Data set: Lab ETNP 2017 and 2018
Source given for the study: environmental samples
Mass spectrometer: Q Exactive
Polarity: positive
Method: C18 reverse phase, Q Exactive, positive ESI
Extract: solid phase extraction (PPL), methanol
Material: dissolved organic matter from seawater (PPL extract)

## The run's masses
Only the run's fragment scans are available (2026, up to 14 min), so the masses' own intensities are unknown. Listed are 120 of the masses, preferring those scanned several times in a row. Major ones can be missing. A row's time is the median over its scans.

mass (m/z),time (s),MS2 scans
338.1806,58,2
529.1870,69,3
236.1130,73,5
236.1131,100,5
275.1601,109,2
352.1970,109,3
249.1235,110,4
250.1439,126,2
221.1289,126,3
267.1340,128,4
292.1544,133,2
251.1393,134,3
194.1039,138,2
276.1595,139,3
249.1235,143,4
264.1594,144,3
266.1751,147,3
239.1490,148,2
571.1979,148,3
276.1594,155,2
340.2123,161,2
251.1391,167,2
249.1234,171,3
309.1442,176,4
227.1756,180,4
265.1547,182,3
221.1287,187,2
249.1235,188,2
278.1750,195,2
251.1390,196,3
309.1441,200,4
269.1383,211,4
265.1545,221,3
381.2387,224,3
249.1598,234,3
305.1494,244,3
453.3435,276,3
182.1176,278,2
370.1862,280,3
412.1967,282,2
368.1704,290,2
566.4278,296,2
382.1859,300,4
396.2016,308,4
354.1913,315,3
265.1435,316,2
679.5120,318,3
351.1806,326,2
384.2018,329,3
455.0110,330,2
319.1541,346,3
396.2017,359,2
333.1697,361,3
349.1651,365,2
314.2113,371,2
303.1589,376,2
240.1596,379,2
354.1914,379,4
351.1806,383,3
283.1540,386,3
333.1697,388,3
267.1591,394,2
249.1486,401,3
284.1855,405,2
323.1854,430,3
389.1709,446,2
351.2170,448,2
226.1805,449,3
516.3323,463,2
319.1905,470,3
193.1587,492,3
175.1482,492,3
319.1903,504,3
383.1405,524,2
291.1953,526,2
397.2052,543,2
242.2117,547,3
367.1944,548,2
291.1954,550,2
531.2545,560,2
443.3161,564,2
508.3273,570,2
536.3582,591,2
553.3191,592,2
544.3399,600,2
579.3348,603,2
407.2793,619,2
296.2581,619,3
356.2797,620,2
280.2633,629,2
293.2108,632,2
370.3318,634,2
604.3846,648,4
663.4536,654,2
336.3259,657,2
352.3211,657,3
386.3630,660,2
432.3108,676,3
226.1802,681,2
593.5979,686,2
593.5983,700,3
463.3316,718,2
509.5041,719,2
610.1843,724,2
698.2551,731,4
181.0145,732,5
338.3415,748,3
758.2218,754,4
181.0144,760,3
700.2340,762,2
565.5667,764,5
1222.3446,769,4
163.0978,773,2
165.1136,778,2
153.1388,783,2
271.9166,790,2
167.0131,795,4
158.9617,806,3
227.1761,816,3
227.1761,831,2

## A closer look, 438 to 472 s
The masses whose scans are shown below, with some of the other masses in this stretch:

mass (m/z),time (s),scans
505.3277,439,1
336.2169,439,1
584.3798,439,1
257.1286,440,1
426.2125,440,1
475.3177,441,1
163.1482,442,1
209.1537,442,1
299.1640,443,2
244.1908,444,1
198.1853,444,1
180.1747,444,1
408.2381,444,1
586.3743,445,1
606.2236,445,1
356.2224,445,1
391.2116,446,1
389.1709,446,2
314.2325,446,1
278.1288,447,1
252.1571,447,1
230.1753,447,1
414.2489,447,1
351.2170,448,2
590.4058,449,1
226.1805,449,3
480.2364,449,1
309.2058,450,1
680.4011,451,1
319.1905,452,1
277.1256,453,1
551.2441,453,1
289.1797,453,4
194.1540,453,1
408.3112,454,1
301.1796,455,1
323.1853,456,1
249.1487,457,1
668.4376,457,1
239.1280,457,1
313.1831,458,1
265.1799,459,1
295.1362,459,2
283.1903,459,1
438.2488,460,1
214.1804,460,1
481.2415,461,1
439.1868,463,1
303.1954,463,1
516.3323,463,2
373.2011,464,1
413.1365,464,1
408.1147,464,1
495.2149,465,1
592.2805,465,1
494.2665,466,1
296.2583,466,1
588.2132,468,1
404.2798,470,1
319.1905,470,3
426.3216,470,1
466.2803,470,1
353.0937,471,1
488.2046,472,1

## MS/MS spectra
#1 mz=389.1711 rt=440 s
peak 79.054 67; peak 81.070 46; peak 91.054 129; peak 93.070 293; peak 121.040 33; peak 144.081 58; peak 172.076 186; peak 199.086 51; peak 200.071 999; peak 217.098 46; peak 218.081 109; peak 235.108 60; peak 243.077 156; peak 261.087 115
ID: Ranked ion formulas (unconfirmed): C20H25N2O6+ 0.76. If right, neutral C20H24N2O6, [M+H]+. Assuming C20H25N2O6+: assigned ions: 261.087 C13H13N2O4+, 243.077 C13H11N2O3+, 235.108 C12H15N2O3+, 218.081 C12H12NO3+, 200.071 C12H10NO2+, 199.086 C12H11N2O+, 172.076 C11H10NO+, 144.081 C10H10N+, 93.070 C7H9+, 91.054 C7H7+, 81.070 C6H9+, 79.054 C6H7+. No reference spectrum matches.

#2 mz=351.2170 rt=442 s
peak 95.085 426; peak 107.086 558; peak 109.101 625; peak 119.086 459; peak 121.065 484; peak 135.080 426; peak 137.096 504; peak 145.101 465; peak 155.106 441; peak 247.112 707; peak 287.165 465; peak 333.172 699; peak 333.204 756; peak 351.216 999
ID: Ion C20H31O5+, likely [M+H]+ of C20H30O5; structure open. Estimated probability 0.83.
Fragment ions:
m/z 95.085 C7H11+
m/z 107.086 C8H11+
m/z 109.101 C8H13+
m/z 119.086 C9H11+
m/z 121.065 C8H9O+
m/z 135.080 C9H11O+
m/z 137.096 C9H13O+
m/z 155.106 C9H15O2+
m/z 351.216 precursor

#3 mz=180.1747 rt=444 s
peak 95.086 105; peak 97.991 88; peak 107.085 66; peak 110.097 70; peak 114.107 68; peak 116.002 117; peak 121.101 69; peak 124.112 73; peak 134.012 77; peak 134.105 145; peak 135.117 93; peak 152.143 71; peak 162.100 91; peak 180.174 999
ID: The ion is C12H22N+. May be an in-source fragment.

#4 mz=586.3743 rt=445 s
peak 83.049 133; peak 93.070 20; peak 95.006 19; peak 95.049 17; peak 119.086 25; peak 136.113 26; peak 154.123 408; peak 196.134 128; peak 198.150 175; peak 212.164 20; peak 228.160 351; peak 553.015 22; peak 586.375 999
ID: Low-mass fragments fit 154.123 C9H16NO+, 119.086 C9H11+, 83.049 C5H7O+. No confident formula. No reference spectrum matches.

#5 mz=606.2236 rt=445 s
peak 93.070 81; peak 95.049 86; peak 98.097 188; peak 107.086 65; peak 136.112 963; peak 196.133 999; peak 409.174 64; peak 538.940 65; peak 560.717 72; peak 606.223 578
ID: Ranked ion formulas (unconfirmed): C22H40NO18+ 0.82; C35H32N3O7+ 0.13. Assuming C22H40NO18+: fragment formulas: 196.133 C11H18NO2+, 136.112 C9H14N+, 107.086 C8H11+, 98.097 C6H12N+, 95.049 C6H7O+, 93.070 C7H9+. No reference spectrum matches.

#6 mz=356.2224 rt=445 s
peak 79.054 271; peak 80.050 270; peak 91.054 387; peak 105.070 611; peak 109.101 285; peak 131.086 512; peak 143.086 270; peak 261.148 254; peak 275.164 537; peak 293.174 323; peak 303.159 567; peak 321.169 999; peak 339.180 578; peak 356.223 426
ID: Tentative composition C22H30NO3+. A better scan would help confirm this. Estimated probability 0.81.
Fragment ions:
m/z 79.054 C6H7+
m/z 80.050 C5H6N+
m/z 91.054 C7H7+
m/z 105.070 C8H9+
m/z 109.101 C8H13+
m/z 131.086 C10H11+
m/z 143.086 C11H11+
m/z 261.148 C16H21O3+ (loss of C6H9N)
m/z 275.164 C17H23O3+ (loss of C5H7N)
m/z 356.223 precursor

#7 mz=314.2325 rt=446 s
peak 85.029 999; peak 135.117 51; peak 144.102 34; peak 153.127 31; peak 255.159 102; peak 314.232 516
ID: [M+H]+ of CAR 10:1, C17H31NO4 (rule-based lipid annotation). Double-bond position and branching are not determined.
Fragment ions:
m/z 85.029 C4H5O2+
m/z 135.117 C10H15+
m/z 255.159 C14H23O4+ (loss of C3H9N)
m/z 314.232 precursor

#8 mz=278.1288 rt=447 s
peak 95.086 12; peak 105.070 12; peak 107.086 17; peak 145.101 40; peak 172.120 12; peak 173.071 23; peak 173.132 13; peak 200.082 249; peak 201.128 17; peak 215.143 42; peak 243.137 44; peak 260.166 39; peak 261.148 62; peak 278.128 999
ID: Tentatively Coelenteramine, Nc1ncc(-c2ccc(O)cc2)nc1Cc1ccccc1 (C17H15N3O, [M+H]+). Estimated probability 0.58. Class: Phenols.
Fragment ions:
m/z 95.086 C7H11+
m/z 105.070 C8H9+
m/z 107.086 C8H11+
m/z 173.071 C10H9N2O+
m/z 200.082 C11H10N3O+ (loss of C6H6)
m/z 278.128 precursor
Candidates for C17H15N3O [M+H]+, with the chance of each:
Coelenteramine, Nc1ncc(-c2ccc(O)cc2)nc1Cc1ccccc1: 58%
other: 42%

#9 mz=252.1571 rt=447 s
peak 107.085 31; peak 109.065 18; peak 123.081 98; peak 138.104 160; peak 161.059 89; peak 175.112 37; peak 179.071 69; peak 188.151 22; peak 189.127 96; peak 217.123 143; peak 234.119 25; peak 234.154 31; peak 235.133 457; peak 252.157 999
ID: The ion is C12H23NNaO3+. This ion alone may not settle the call.

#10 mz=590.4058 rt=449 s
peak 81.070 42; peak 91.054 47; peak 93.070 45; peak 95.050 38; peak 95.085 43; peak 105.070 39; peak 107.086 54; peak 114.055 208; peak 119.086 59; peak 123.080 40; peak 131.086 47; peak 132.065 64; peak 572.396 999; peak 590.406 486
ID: The ion is C34H56NO7+. Estimated probability 1.00.
Fragment ions:
m/z 81.070 C6H9+
m/z 91.054 C7H7+
m/z 93.070 C7H9+
m/z 95.085 C7H11+
m/z 107.086 C8H11+
m/z 114.055 C5H8NO2+
m/z 119.086 C9H11+
m/z 123.080 C8H11O+
m/z 131.086 C10H11+
m/z 132.065 C5H10NO3+
m/z 572.396 C34H54NO6+ (loss of H2O)
m/z 590.406 precursor

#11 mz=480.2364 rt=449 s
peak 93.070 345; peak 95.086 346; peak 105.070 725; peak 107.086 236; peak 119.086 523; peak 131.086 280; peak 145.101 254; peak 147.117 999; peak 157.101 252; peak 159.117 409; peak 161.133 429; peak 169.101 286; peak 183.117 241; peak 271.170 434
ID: Low-mass fragments fit 169.101 C13H13+, 161.133 C12H17+, 159.117 C12H15+, 157.101 C12H13+, 147.117 C11H15+, 131.086 C10H11+, 119.086 C9H11+, 107.086 C8H11+, 105.070 C8H9+, 95.086 C7H11+, 93.070 C7H9+. Ranked ion formulas (unconfirmed): C21H39NO9P+ 0.22. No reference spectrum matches.

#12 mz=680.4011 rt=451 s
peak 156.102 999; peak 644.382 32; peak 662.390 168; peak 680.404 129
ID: Tentative composition C36H58NO11+. Estimated probability 0.61.
Fragment ions:
m/z 156.102 C8H14NO2+
m/z 662.390 C36H56NO10+ (loss of H2O)
m/z 680.404 precursor

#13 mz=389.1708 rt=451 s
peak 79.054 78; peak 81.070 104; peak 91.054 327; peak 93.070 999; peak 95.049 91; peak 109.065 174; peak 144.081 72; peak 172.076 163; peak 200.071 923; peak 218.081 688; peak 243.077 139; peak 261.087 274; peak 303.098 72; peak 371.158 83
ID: Ranked ion formulas (unconfirmed): C20H25N2O6+ 0.89. If right, neutral C20H24N2O6, [M+H]+. Assuming C20H25N2O6+: peaks explained: 303.098 C15H15N2O5+, 261.087 C13H13N2O4+, 243.077 C13H11N2O3+, 218.081 C12H12NO3+, 200.071 C12H10NO2+, 172.076 C11H10NO+, 144.081 C10H10N+, 109.065 C7H9O+, 95.049 C6H7O+, 93.070 C7H9+, 91.054 C7H7+, 81.070 C6H9+, 79.054 C6H7+. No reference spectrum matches.

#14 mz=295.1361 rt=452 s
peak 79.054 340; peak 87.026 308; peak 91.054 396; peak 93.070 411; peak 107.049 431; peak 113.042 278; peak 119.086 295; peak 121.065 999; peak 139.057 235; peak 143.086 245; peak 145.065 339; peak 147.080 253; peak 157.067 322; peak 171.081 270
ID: Tentative composition C16H23O3S+. Estimated probability 0.72.
Fragment ions:
m/z 79.054 C6H7+
m/z 87.026 C4H7S+
m/z 91.054 C7H7+
m/z 93.070 C7H9+
m/z 107.049 C7H7O+
m/z 113.042 C6H9S+
m/z 119.086 C9H11+
m/z 121.065 C8H9O+
m/z 139.057 C8H11S+
m/z 143.086 C11H11+
m/z 145.065 C10H9O+
m/z 147.080 C10H11O+
m/z 171.081 C12H11O+

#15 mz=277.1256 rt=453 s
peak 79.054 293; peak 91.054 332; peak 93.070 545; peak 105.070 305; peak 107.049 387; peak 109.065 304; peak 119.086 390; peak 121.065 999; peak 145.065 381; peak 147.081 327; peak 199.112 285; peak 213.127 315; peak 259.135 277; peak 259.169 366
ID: Tentative composition C16H21O2S+. This ion alone may not settle the call. Estimated probability 0.69.
Fragment ions:
m/z 79.054 C6H7+
m/z 91.054 C7H7+
m/z 93.070 C7H9+
m/z 105.070 C8H9+
m/z 107.049 C7H7O+
m/z 109.065 C7H9O+
m/z 119.086 C9H11+
m/z 121.065 C8H9O+
m/z 145.065 C10H9O+
m/z 147.081 C10H11O+
m/z 199.112 C14H15O+ (loss of C2H6OS)
m/z 213.127 C15H17O+ (loss of CH4OS)

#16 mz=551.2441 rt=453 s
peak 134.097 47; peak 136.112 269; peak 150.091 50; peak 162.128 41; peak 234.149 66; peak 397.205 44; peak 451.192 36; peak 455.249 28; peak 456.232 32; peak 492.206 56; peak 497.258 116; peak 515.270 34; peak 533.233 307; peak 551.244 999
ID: Precursor loses H2O to 533.233. Low-mass fragments fit 162.128 C11H16N+, 150.091 C9H12NO+, 136.112 C9H14N+, 134.097 C9H12N+. Ranked ion formulas (unconfirmed): C29H41Cl2N2O4+ 0.18. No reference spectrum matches.

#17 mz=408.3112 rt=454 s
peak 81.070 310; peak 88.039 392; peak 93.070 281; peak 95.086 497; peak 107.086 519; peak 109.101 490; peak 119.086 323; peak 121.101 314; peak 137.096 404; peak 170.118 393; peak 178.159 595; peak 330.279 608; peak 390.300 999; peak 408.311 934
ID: The ion is C24H42NO4+. Estimated probability 1.00.
Fragment ions:
m/z 81.070 C6H9+
m/z 88.039 C3H6NO2+
m/z 93.070 C7H9+
m/z 95.086 C7H11+
m/z 107.086 C8H11+
m/z 109.101 C8H13+
m/z 119.086 C9H11+
m/z 137.096 C9H13O+
m/z 170.118 C9H16NO2+
m/z 178.159 C12H20N+
m/z 330.279 C22H36NO+ (loss of C2H6O3)
m/z 390.300 C24H40NO3+ (loss of H2O)
m/z 408.311 precursor

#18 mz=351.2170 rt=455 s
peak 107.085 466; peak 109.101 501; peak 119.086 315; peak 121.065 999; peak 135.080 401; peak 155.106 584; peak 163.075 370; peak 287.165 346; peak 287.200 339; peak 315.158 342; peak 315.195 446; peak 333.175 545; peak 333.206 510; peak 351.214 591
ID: Precursor loses H2O to 333.206, 2 H2O to 315.195, CH2O2 + H2O to 287.200. Low-mass fragments fit 155.106 C9H15O2+, 135.080 C9H11O+, 121.065 C8H9O+, 119.086 C9H11+, 109.101 C8H13+, 107.085 C8H11+. No confident formula. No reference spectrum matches.

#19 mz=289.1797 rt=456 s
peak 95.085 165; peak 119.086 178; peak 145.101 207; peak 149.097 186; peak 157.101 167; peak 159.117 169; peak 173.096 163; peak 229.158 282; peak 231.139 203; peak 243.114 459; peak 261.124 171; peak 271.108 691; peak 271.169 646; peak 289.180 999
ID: The ion is C18H25O3+. Estimated probability 0.99.
Fragment ions:
m/z 95.085 C7H11+
m/z 119.086 C9H11+
m/z 149.097 C10H13O+
m/z 157.101 C12H13+
m/z 159.117 C12H15+
m/z 173.096 C12H13O+
m/z 229.158 C16H21O+ (loss of C2H4O2)
m/z 231.139 C15H19O2+ (loss of C3H6O)
m/z 271.169 C18H23O2+ (loss of H2O)
m/z 289.180 precursor
Candidates for C18H24O3 [M+H]+, with the chance of each:
CC(=O)C=CC=C(C)C=CC1=C(C)C(=O)C(O)CC1(C)C: 13%
CC12CCC3C(CCC45CC(=O)CCC34O5)C1CCC2=O: 5%
other: 82%

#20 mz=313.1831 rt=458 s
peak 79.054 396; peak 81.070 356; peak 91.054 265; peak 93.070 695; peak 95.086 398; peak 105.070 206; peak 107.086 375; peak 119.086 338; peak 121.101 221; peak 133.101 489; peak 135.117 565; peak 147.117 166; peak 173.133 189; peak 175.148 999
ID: Ion C17H29O3S+, likely [M+H]+ of C17H28O3S; structure open. Estimated probability 0.75.
Fragment ions:
m/z 79.054 C6H7+
m/z 81.070 C6H9+
m/z 91.054 C7H7+
m/z 93.070 C7H9+
m/z 95.086 C7H11+
m/z 105.070 C8H9+
m/z 107.086 C8H11+
m/z 119.086 C9H11+
m/z 135.117 C10H15+
m/z 147.117 C11H15+
m/z 173.133 C13H17+
m/z 175.148 C13H19+

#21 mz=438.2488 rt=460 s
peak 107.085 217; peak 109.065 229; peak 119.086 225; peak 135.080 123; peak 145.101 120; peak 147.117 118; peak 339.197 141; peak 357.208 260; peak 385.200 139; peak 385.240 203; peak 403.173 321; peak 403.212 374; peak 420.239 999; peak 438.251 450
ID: Tentative composition C23H36NO7+. Estimated probability 0.80.
Fragment ions:
m/z 107.085 C8H11+
m/z 109.065 C7H9O+
m/z 119.086 C9H11+
m/z 135.080 C9H11O+
m/z 147.117 C11H15+
m/z 385.200 C23H29O5+ (loss of 2 H2O + NH3)
m/z 403.212 C23H31O6+ (loss of H2O + NH3)
m/z 420.239 C23H34NO6+ (loss of H2O)
m/z 438.251 precursor

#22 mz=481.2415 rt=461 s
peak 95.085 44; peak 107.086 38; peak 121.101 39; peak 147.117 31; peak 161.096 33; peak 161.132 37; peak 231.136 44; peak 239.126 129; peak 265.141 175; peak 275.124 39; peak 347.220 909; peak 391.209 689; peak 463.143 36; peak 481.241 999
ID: Ranked ion formulas (unconfirmed): C23H38NaO9+ 0.14. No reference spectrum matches.

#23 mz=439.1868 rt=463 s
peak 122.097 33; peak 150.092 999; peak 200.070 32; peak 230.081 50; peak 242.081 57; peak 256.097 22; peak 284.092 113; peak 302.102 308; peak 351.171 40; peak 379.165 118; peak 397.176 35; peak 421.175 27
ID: The ion is C24H27N2O6+. Estimated probability 0.95.
Fragment ions:
m/z 150.092 C9H12NO+
m/z 230.081 C13H12NO3+
m/z 242.081 C14H12NO3+
m/z 284.092 C16H14NO4+
m/z 302.102 C16H16NO5+
m/z 379.165 C22H23N2O4+ (loss of C2H4O2)

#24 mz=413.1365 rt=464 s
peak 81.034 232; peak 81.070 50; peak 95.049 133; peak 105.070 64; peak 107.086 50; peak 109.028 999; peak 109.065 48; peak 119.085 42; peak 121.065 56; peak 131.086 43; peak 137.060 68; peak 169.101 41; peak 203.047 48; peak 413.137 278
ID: Ranked ion formulas (unconfirmed): C19H26O8P+ 0.64; C20H26ClO7+ 0.09. If right, neutral C19H25O8P, [M+H]+. Assuming C19H26O8P+: peaks explained: 203.047 C8H12O4P+, 169.101 C13H13+, 137.060 C8H9O2+, 131.086 C10H11+, 121.065 C8H9O+, 119.085 C9H11+, 109.065 C7H9O+, 109.028 C6H5O2+, 107.086 C8H11+, 105.070 C8H9+, 95.049 C6H7O+, 81.070 C6H9+, 81.034 C5H5O+. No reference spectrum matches.

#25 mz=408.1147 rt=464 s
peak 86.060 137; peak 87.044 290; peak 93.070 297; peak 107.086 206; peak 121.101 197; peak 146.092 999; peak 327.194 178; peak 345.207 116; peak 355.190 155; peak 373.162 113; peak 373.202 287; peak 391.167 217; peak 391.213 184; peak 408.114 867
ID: Low-mass fragments fit 146.092 C5H12N3O2+, 107.086 C8H11+, 93.070 C7H9+, 87.044 C4H7O2+, 86.060 C4H8NO+. No confident formula. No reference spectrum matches.

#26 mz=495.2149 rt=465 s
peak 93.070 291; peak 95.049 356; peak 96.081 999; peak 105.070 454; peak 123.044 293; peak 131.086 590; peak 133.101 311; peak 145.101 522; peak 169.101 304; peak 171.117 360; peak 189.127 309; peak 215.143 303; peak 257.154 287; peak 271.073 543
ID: Low-mass fragments fit 171.117 C13H15+, 169.101 C13H13+, 131.086 C10H11+, 123.044 C7H7O2+, 105.070 C8H9+, 96.081 C6H10N+, 95.049 C6H7O+, 93.070 C7H9+. No confident formula. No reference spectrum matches.

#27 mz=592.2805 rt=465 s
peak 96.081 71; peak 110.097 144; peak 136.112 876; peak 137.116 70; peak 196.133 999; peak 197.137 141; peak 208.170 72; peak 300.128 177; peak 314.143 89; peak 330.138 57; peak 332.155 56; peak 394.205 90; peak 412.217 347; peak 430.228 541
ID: Precursor loses C6H10O5 to 430.228, C6H12O6 to 412.217. Low-mass fragments fit 136.112 C9H14N+, 110.097 C7H12N+, 96.081 C6H10N+. No confident formula. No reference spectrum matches.

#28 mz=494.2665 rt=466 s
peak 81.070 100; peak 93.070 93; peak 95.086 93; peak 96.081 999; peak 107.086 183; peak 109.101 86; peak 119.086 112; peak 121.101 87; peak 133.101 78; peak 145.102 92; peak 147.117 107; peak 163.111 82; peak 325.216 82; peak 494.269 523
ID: Low-mass fragments fit 163.111 C11H15O+, 147.117 C11H15+, 119.086 C9H11+, 109.101 C8H13+, 107.086 C8H11+, 96.081 C6H10N+, 95.086 C7H11+, 93.070 C7H9+, 81.070 C6H9+. Ranked ion formulas (unconfirmed): C26H41NO6P+ 0.34. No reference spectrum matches.

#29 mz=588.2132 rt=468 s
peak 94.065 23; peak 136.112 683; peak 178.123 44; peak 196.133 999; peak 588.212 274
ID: The ion is best explained as C22H38NO17+.
Fragment ions:
m/z 136.112 C9H14N+
m/z 178.123 C11H16NO+
m/z 196.133 C11H18NO2+
m/z 588.212 precursor

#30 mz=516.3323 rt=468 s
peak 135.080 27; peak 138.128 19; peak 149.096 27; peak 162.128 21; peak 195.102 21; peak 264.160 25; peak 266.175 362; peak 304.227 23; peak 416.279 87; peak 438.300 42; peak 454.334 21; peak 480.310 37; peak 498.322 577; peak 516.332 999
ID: The ion is C30H46NO6+. Estimated probability 1.00.
Fragment ions:
m/z 135.080 C9H11O+
m/z 149.096 C10H13O+
m/z 264.160 C15H22NO3+
m/z 266.175 C15H24NO3+
m/z 416.279 C25H38NO4+
m/z 438.300 C28H40NO3+ (loss of C2H6O3)
m/z 480.310 C30H42NO4+ (loss of 2 H2O)
m/z 498.322 C30H44NO5+ (loss of H2O)
m/z 516.332 precursor

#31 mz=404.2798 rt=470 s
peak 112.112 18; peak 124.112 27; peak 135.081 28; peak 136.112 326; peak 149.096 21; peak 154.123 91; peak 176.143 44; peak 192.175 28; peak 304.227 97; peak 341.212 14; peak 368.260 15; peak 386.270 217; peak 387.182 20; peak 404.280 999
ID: Ion C24H38NO4+, likely [M+H]+ of C24H37NO4; structure open. Estimated probability 0.71.
Fragment ions:
m/z 112.112 C7H14N+
m/z 124.112 C8H14N+
m/z 135.081 C9H11O+
m/z 136.112 C9H14N+
m/z 149.096 C10H13O+
m/z 154.123 C9H16NO+
m/z 176.143 C12H18N+
m/z 192.175 C13H22N+
m/z 304.227 C19H30NO2+
m/z 341.212 C22H29O3+
m/z 386.270 C24H36NO3+ (loss of H2O)
m/z 404.280 precursor

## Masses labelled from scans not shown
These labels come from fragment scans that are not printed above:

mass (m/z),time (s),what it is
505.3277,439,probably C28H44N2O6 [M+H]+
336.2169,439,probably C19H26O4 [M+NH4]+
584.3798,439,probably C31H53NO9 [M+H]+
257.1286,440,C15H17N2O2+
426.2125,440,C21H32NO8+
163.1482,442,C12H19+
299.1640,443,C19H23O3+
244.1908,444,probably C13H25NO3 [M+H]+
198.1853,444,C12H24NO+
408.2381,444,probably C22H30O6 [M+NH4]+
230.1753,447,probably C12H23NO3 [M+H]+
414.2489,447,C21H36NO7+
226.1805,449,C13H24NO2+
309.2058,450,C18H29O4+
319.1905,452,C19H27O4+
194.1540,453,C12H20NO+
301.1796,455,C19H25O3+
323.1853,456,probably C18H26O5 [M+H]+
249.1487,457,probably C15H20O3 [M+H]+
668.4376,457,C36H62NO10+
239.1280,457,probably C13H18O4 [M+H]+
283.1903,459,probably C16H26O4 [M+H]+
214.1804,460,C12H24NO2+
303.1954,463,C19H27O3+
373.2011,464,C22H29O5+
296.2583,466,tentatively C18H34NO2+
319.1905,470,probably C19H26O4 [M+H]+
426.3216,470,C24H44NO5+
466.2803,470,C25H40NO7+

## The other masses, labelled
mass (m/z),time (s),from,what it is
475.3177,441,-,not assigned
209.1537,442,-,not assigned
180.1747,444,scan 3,probably C12H22N+
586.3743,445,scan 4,not assigned
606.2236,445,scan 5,not assigned
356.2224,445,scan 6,tentatively C22H30NO3+
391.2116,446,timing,probably [M+H]+ of the molecule that gives 408.2381 (C22H30O6)
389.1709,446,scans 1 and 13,not assigned
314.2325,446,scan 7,"CAR 10:1, C17H31NO4 [M+H]+"
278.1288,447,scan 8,"tentatively Coelenteramine, C17H15N3O [M+H]+"
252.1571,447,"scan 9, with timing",probably [M+Na]+ of the molecule that gives 230.1753 (C12H23NO3)
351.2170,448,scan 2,probably C20H30O5 [M+H]+
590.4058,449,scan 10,C34H56NO7+
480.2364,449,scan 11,not assigned
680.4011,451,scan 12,tentatively C36H58NO11+
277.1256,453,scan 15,tentatively C16H21O2S+
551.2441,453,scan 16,not assigned
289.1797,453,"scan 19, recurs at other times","C18H25O3+ (perhaps background, or a peak's tail)"
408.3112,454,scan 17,C24H42NO4+
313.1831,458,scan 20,probably C17H28O3S [M+H]+
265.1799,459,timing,probably [M+H-H2O]+ of the molecule that gives 283.1903 (C16H26O4)
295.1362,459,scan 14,tentatively C16H23O3S+
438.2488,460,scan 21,tentatively C23H36NO7+
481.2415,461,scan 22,not assigned
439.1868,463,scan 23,C24H27N2O6+
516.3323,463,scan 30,C30H46NO6+
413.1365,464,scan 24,not assigned
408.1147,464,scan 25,not assigned
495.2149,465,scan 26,not assigned
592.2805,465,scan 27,not assigned
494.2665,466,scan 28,not assigned
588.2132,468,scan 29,C22H38NO17+
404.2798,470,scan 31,probably C24H37NO4 [M+H]+
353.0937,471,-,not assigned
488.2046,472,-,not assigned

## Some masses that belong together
- At 444 s, 2 masses probably come from one molecule, C22H30O6: 408.2381 [M+NH4]+ and 391.2116 [M+H]+.
- At 447 s, 2 masses probably come from one molecule, C12H23NO3: 230.1753 [M+H]+ and 252.1571 [M+Na]+.
- At 459 s, 2 masses probably come from one molecule, C16H26O4: 283.1903 [M+H]+ and 265.1799 [M+H-H2O]+.